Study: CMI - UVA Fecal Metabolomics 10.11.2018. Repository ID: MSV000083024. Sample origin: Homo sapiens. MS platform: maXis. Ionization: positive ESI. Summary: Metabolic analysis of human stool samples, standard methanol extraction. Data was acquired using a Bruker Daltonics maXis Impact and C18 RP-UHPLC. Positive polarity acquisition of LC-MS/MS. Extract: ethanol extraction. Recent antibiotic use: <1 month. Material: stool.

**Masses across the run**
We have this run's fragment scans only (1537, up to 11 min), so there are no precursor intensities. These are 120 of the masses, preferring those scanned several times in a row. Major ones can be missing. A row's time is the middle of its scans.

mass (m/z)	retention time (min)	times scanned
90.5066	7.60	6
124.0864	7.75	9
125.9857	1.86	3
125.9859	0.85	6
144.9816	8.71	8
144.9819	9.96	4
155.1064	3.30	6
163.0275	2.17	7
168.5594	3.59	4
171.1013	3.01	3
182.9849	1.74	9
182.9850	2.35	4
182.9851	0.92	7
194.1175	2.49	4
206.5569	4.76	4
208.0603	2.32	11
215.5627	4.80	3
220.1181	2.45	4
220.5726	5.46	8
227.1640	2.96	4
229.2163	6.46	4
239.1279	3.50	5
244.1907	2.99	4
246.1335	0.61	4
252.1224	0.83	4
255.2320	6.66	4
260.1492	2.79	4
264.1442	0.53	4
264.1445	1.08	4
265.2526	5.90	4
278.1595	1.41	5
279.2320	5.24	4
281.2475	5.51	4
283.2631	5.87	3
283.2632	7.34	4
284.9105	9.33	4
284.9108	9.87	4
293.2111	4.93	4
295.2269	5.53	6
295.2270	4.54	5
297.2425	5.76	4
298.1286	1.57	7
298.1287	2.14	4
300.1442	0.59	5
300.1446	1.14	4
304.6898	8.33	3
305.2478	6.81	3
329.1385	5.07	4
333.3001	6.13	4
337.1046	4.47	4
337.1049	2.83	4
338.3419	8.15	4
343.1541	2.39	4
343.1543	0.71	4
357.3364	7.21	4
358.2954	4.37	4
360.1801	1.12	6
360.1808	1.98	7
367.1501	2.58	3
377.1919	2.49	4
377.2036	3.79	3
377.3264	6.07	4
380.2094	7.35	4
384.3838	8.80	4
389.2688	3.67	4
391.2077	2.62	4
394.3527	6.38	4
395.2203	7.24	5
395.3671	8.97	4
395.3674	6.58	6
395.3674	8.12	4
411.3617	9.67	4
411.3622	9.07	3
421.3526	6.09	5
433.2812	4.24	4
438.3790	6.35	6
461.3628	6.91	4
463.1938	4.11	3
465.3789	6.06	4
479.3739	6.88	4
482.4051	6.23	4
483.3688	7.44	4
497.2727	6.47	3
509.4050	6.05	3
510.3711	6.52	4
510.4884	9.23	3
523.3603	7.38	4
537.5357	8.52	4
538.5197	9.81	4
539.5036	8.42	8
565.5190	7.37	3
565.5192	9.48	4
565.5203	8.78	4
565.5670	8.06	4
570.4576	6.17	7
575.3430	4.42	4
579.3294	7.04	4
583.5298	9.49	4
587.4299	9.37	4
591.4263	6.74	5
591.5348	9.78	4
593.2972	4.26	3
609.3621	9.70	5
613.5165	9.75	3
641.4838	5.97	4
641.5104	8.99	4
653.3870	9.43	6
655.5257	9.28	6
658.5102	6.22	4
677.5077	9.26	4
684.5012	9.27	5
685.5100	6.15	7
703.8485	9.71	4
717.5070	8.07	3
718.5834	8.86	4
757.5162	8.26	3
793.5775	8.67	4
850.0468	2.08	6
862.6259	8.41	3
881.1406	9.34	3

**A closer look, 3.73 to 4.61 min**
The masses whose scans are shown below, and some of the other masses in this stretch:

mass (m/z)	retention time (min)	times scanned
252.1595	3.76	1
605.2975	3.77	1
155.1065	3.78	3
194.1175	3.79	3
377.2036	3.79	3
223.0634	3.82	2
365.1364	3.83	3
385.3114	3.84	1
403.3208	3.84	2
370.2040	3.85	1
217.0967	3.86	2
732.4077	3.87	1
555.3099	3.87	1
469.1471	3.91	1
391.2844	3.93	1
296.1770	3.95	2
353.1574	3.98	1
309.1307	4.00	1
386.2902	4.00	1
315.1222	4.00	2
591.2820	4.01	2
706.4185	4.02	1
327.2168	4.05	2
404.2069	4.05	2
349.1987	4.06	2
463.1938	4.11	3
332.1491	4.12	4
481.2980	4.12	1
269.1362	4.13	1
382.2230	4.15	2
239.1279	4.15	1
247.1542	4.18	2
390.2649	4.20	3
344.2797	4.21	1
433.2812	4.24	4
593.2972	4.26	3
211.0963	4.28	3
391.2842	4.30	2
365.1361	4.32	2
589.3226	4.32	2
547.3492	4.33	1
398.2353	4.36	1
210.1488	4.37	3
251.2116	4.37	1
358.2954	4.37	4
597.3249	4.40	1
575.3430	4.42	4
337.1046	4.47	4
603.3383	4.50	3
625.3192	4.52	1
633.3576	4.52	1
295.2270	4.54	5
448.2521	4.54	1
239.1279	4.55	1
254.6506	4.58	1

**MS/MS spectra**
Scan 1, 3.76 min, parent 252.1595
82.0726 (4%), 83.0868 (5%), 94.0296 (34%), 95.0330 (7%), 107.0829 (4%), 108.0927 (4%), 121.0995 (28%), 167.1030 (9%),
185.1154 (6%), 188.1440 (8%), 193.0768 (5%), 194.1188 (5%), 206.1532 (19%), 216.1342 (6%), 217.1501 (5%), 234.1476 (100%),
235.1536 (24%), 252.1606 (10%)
Likely formula C14H21NO3 ([M+H]+, ion C14H22NO3+).
Assigned peaks:
206.1532: C13H20NO+ (CH2O2 lost)
234.1476: C14H20NO2+ (H2O lost)
252.1606: C14H22NO3+ precursor

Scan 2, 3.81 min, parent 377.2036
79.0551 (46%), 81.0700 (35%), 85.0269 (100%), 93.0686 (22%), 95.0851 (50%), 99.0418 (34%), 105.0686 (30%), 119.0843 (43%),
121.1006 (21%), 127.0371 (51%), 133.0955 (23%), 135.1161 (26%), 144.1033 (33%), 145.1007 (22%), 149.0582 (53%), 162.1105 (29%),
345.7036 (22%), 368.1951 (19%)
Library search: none. No confident formula. Small ions: 145.1007 C11H13+, 135.1161 C10H15+, 121.1006 C9H13+, 95.0851 C7H11+, 81.0700 C6H9+.

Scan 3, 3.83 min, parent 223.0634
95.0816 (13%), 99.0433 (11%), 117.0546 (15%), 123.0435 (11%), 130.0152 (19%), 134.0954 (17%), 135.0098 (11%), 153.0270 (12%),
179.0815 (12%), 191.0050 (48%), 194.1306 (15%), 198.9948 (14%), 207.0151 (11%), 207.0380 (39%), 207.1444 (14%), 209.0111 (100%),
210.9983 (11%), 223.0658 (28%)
Best ion formula, uncertain: C9H19S3+. This scan alone may not settle the call. Some main peaks are unassigned, so the spectrum may be mixed.

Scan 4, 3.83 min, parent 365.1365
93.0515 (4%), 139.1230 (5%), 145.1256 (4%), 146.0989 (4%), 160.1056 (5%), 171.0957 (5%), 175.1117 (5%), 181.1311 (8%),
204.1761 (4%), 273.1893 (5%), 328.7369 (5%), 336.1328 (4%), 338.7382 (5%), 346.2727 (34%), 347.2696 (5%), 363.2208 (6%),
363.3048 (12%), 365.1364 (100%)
Best ion formula, uncertain: C20H22NaO5+. This scan alone may not settle the call.

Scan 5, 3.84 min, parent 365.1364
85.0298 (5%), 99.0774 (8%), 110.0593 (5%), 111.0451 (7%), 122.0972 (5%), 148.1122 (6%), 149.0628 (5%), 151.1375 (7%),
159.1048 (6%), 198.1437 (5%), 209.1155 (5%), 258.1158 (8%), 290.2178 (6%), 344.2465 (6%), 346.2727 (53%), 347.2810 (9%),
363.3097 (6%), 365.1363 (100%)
Best ion formula, uncertain: C20H22NaO5+. This scan alone may not settle the call.

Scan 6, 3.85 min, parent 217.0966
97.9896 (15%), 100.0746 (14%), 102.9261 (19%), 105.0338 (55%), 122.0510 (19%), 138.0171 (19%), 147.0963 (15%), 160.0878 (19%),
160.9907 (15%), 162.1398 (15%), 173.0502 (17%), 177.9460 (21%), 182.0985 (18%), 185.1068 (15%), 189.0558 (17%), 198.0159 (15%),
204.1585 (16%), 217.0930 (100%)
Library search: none. No confident formula.

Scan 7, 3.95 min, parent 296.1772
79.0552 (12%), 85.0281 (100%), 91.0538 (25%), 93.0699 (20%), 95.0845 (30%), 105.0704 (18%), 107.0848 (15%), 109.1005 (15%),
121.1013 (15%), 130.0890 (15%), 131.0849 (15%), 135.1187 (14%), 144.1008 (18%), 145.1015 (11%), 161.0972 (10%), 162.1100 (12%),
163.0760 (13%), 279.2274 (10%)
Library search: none. No confident formula. Small ions: 145.1015 C11H13+, 131.0849 C10H11+, 121.1013 C9H13+, 109.1005 C8H13+, 107.0848 C8H11+, 105.0704 C8H9+, 93.0699 C7H9+, 91.0538 C7H7+, 85.0281 C4H5O2+. Often a marker: 91.0538 (benzyl or tropylium); isomers are possible.

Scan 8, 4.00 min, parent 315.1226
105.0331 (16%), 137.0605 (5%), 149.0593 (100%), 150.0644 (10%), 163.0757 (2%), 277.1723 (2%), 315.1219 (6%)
Tentatively Diethylene glycol dibenzoate, O=C(OCCOCCOC(=O)c1ccccc1)c1ccccc1 or a related isomer (C18H18O5, [M+H]+). This scan alone may not settle the call.
Assigned peaks:
105.0331: C7H5O+
149.0593: C9H9O2+
315.1219: C18H19O5+ precursor
Possible structures for C18H18O5 [M+H]+ (probability):
Diethylene glycol dibenzoate, O=C(OCCOCCOC(=O)c1ccccc1)c1ccccc1 0.40
not listed 0.60

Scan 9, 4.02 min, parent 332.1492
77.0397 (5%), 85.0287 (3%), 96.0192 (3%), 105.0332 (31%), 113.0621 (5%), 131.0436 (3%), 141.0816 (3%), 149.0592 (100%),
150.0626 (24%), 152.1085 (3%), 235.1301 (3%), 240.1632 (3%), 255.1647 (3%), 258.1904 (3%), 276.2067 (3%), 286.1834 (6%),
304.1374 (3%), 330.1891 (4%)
The ion is C18H22NO5+. This scan alone may not settle the call.
Assigned peaks:
105.0332: C7H5O+
149.0592: C9H9O2+

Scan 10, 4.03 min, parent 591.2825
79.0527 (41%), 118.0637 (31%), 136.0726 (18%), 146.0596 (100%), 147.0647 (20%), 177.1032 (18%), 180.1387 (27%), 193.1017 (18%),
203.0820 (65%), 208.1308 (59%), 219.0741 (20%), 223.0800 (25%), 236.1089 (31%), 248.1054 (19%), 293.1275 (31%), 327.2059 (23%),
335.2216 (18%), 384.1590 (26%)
Best ion formula, uncertain: C32H39N4O7+.
Assigned peaks:
146.0596: C9H8NO+
180.1387: C11H18NO+
203.0820: C11H11N2O2+
223.0800: C8H15O7+
248.1054: C17H14NO+
293.1275: C18H17N2O2+
327.2059: C20H27N2O2+
384.1590: C25H22NO3+

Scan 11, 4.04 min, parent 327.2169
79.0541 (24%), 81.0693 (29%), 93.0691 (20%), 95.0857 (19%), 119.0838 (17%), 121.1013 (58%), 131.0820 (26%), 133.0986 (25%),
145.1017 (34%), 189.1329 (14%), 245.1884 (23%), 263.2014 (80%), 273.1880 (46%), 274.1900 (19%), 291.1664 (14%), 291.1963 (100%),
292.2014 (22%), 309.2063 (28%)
The ion is C18H31O5+. This scan alone may not settle the call.

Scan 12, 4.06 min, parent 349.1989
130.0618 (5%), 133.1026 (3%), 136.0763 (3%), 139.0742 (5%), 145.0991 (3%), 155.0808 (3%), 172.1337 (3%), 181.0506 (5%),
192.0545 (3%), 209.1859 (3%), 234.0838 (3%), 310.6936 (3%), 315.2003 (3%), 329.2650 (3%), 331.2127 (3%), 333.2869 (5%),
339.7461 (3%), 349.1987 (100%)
The ion is C18H30NaO5+. This ion alone may not settle the call.

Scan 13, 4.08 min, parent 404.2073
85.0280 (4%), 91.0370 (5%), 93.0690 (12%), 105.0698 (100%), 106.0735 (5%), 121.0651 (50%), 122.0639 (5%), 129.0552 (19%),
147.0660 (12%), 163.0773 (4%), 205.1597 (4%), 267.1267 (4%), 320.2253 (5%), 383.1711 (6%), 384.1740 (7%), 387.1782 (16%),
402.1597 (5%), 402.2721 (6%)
Best ion formula, uncertain: C23H26N5O2+.
Assigned peaks:
93.0690: C7H9+
105.0698: C8H9+
121.0651: C8H9O+
147.0660: C7H7N4+

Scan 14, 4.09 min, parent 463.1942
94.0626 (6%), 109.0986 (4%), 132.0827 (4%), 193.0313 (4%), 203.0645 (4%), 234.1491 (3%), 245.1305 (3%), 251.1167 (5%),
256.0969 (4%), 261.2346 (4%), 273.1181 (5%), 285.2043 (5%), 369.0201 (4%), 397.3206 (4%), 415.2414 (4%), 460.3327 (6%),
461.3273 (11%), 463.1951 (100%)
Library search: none. No confident formula.

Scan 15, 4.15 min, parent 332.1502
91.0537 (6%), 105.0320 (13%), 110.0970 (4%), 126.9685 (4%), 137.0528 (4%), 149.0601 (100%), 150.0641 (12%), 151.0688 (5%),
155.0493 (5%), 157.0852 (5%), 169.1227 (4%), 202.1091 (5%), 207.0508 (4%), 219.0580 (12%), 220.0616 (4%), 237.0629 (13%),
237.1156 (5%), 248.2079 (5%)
The ion is C18H22NO5+. This scan alone may not settle the call.
Assigned peaks:
91.0537: C7H7+
149.0601: C9H9O2+
155.0493: C11H7O+
157.0852: C8H13O3+
169.1227: C10H17O2+
237.0629: C11H11NO5+•

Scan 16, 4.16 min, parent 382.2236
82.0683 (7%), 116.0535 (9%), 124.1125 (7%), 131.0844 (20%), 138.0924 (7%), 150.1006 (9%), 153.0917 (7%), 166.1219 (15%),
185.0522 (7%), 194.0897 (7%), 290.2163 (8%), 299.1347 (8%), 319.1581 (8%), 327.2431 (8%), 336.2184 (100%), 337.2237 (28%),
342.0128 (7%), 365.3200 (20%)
The ion is C20H32NO6+. This scan alone may not settle the call.

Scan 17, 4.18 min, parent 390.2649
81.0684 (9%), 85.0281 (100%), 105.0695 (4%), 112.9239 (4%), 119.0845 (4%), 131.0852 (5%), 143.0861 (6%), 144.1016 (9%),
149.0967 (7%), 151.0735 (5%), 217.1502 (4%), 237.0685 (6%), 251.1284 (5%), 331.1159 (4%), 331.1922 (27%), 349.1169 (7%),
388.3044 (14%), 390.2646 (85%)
The ion is C23H36NO4+. This scan alone may not settle the call.
Assigned peaks:
85.0281: C4H5O2+
105.0695: C8H9+
131.0852: C10H11+
143.0861: C11H11+
144.1016: C7H14NO2+
149.0967: C10H13O+
251.1284: C14H19O4+
390.2646: C23H36NO4+ precursor

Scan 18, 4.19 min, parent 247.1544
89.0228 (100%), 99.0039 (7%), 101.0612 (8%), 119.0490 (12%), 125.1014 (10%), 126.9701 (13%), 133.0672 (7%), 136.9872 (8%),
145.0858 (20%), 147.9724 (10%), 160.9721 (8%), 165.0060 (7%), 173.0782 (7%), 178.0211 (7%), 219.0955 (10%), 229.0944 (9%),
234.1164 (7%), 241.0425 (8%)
Best ion formula, uncertain: C12H23O5+.
Assigned peaks:
89.0228: C3H5O3+
119.0490: C8H7O+
145.0858: C7H13O3+
Possible structures for C12H22O5 [M+H]+ (probability):
dibutyl (s)-malate, CCCCOC(=O)CC(O)C(=O)OCCCC 0.07
butyl 2-(2-butoxy-2-oxoethoxy)acetate, CCCCOC(=O)COCC(=O)OCCCC 0.06
not listed 0.87

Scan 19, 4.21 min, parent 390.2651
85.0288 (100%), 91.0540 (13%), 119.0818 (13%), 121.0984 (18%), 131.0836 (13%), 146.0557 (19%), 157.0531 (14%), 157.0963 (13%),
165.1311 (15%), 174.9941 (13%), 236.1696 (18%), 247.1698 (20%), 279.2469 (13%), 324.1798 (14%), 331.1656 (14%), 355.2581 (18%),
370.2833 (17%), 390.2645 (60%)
Best ion formula, uncertain: C23H36NO4+. This scan alone may not settle the call.

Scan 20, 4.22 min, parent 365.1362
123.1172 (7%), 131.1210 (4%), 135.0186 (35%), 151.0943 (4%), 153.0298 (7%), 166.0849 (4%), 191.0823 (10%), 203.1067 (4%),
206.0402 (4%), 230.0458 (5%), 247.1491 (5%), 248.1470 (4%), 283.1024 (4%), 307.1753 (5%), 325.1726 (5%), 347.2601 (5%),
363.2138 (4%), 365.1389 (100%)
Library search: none. No confident formula. Small ions: 123.1172 C9H15+.

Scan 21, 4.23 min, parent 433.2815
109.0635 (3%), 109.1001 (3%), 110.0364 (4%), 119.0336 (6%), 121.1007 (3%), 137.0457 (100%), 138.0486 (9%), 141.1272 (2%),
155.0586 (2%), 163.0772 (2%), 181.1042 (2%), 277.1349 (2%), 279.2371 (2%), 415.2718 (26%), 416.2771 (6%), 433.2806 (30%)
Best ion formula, uncertain: C23H37N4O4+.
Assigned peaks:
119.0336: C4H7O4+
137.0457: C5H5N4O+
433.2806: C23H37N4O4+ precursor

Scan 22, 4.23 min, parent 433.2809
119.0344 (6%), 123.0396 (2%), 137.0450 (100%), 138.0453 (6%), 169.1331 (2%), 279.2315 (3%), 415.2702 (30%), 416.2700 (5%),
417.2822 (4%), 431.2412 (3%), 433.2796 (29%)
Best ion formula, uncertain: C23H37N4O4+.
Assigned peaks:
137.0450: C5H5N4O+
415.2702: C23H35N4O3+ (H2O lost)
433.2796: C23H37N4O4+ precursor

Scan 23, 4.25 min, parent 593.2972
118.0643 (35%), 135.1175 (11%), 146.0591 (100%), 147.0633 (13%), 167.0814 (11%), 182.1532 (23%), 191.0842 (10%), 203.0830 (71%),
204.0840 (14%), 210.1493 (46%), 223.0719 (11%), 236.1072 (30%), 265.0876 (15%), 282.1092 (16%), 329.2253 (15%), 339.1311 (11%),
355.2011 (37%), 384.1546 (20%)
Best ion formula, uncertain: C32H41N4O7+.
Assigned peaks:
118.0643: C8H8N+
135.1175: C10H15+
146.0591: C9H8NO+
167.0814: C8H11N2O2+
182.1532: C11H20NO+
191.0842: C15H11+
210.1493: C12H20NO2+
236.1072: C16H14NO+
265.0876: C20H11N+•
329.2253: C25H29+
339.1311: C16H21NO7+•
355.2011: C21H27N2O3+
384.1546: C20H22N3O5+

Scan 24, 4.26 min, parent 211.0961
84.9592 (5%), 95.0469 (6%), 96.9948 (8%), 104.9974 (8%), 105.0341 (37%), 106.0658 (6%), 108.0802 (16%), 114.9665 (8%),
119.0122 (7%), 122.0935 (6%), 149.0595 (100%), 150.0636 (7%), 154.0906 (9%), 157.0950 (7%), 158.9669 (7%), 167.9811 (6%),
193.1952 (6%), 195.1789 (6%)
Likely formula C11H14O4 ([M+H]+, ion C11H15O4+).
Assigned peaks:
105.0341: C7H5O+
149.0595: C9H9O2+ (C2H6O2 lost)
Possible structures for C11H14O4 [M+H]+ (probability):
2-(2-Hydroxyethoxy)ethyl benzoate, O=C(OCCOCCO)c1ccccc1 0.33
not listed 0.67

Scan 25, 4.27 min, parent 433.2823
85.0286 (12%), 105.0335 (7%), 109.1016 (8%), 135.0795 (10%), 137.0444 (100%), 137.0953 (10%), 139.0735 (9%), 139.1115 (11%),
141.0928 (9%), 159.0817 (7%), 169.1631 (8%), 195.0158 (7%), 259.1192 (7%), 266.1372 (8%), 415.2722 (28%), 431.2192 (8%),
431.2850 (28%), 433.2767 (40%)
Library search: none. No confident formula. Mass differences fit H2O to 415.2722. Small ions: 139.1115 C9H15O+, 109.1016 C8H13+, 85.0286 C4H5O2+.

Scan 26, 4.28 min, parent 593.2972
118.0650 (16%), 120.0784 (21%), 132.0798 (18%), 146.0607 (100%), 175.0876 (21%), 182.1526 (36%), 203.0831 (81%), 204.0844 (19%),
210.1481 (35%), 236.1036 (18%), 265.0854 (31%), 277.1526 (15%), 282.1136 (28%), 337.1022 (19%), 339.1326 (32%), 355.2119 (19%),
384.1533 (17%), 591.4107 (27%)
Best ion formula, uncertain: C32H41N4O7+.
Assigned peaks:
118.0650: C8H8N+
132.0798: C9H10N+
182.1526: C11H20NO+
210.1481: C12H20NO2+
236.1036: C13H16O4+•
265.0854: C17H13O3+
282.1136: C20H14N2+•
337.1022: C15H17N2O7+
339.1326: C19H19N2O4+
384.1533: C20H22N3O5+

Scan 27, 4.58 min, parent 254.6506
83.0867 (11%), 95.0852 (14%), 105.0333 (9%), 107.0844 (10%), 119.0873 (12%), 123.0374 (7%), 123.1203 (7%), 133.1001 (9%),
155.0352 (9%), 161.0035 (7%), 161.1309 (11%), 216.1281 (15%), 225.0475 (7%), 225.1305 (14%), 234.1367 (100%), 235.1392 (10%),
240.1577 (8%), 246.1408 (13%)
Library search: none. No confident formula.

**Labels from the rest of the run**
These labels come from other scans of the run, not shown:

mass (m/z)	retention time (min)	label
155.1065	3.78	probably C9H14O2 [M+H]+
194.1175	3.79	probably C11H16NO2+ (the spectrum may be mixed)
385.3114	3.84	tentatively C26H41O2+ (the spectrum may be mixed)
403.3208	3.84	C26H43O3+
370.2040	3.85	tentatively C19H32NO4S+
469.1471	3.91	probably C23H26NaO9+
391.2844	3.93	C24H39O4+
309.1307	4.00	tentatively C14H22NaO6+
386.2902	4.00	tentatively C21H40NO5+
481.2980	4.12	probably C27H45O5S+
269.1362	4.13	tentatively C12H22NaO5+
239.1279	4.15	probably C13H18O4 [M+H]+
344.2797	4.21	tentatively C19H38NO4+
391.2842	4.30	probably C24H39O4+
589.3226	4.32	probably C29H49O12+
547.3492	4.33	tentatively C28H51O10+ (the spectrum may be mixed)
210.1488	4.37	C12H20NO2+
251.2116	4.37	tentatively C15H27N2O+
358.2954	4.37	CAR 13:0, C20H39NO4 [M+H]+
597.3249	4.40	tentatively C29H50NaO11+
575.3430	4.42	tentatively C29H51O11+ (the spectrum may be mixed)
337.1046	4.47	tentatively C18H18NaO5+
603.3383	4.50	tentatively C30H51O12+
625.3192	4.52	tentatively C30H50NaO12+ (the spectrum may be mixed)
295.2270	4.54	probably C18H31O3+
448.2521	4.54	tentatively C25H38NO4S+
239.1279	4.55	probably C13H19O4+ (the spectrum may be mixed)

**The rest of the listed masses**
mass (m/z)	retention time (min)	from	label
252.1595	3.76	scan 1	probably C14H21NO3 [M+H]+
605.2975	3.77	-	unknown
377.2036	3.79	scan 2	unknown
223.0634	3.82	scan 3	tentatively C9H19S3+ (the spectrum may be mixed)
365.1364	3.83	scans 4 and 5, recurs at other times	tentatively C20H22NaO5+ (perhaps background, or a peak's tail)
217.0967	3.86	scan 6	unknown
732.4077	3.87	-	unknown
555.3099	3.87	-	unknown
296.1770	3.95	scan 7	unknown
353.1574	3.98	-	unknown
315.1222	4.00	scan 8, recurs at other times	tentatively Diethylene glycol dibenzoate or an isomer, C18H18O5 [M+H]+, usually a lab contaminant (perhaps background, or a peak's tail)
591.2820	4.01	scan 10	tentatively C32H39N4O7+
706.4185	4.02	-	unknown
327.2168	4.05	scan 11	probably C18H31O5+
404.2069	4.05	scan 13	tentatively C23H26N5O2+
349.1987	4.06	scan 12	probably C18H30NaO5+
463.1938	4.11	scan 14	unknown
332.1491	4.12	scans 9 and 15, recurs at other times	probably C18H22NO5+ (perhaps background, or a peak's tail)
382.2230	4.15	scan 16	probably C20H32NO6+
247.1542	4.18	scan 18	tentatively C12H23O5+
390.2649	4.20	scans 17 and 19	probably C23H36NO4+
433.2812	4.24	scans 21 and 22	tentatively C23H37N4O4+
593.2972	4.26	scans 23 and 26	tentatively C32H41N4O7+
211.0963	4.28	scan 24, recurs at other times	probably C11H14O4 [M+H]+ (perhaps background, or a peak's tail)
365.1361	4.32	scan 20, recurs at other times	unknown (perhaps background, or a peak's tail)
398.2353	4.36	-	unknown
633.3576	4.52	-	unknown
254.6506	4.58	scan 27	unknown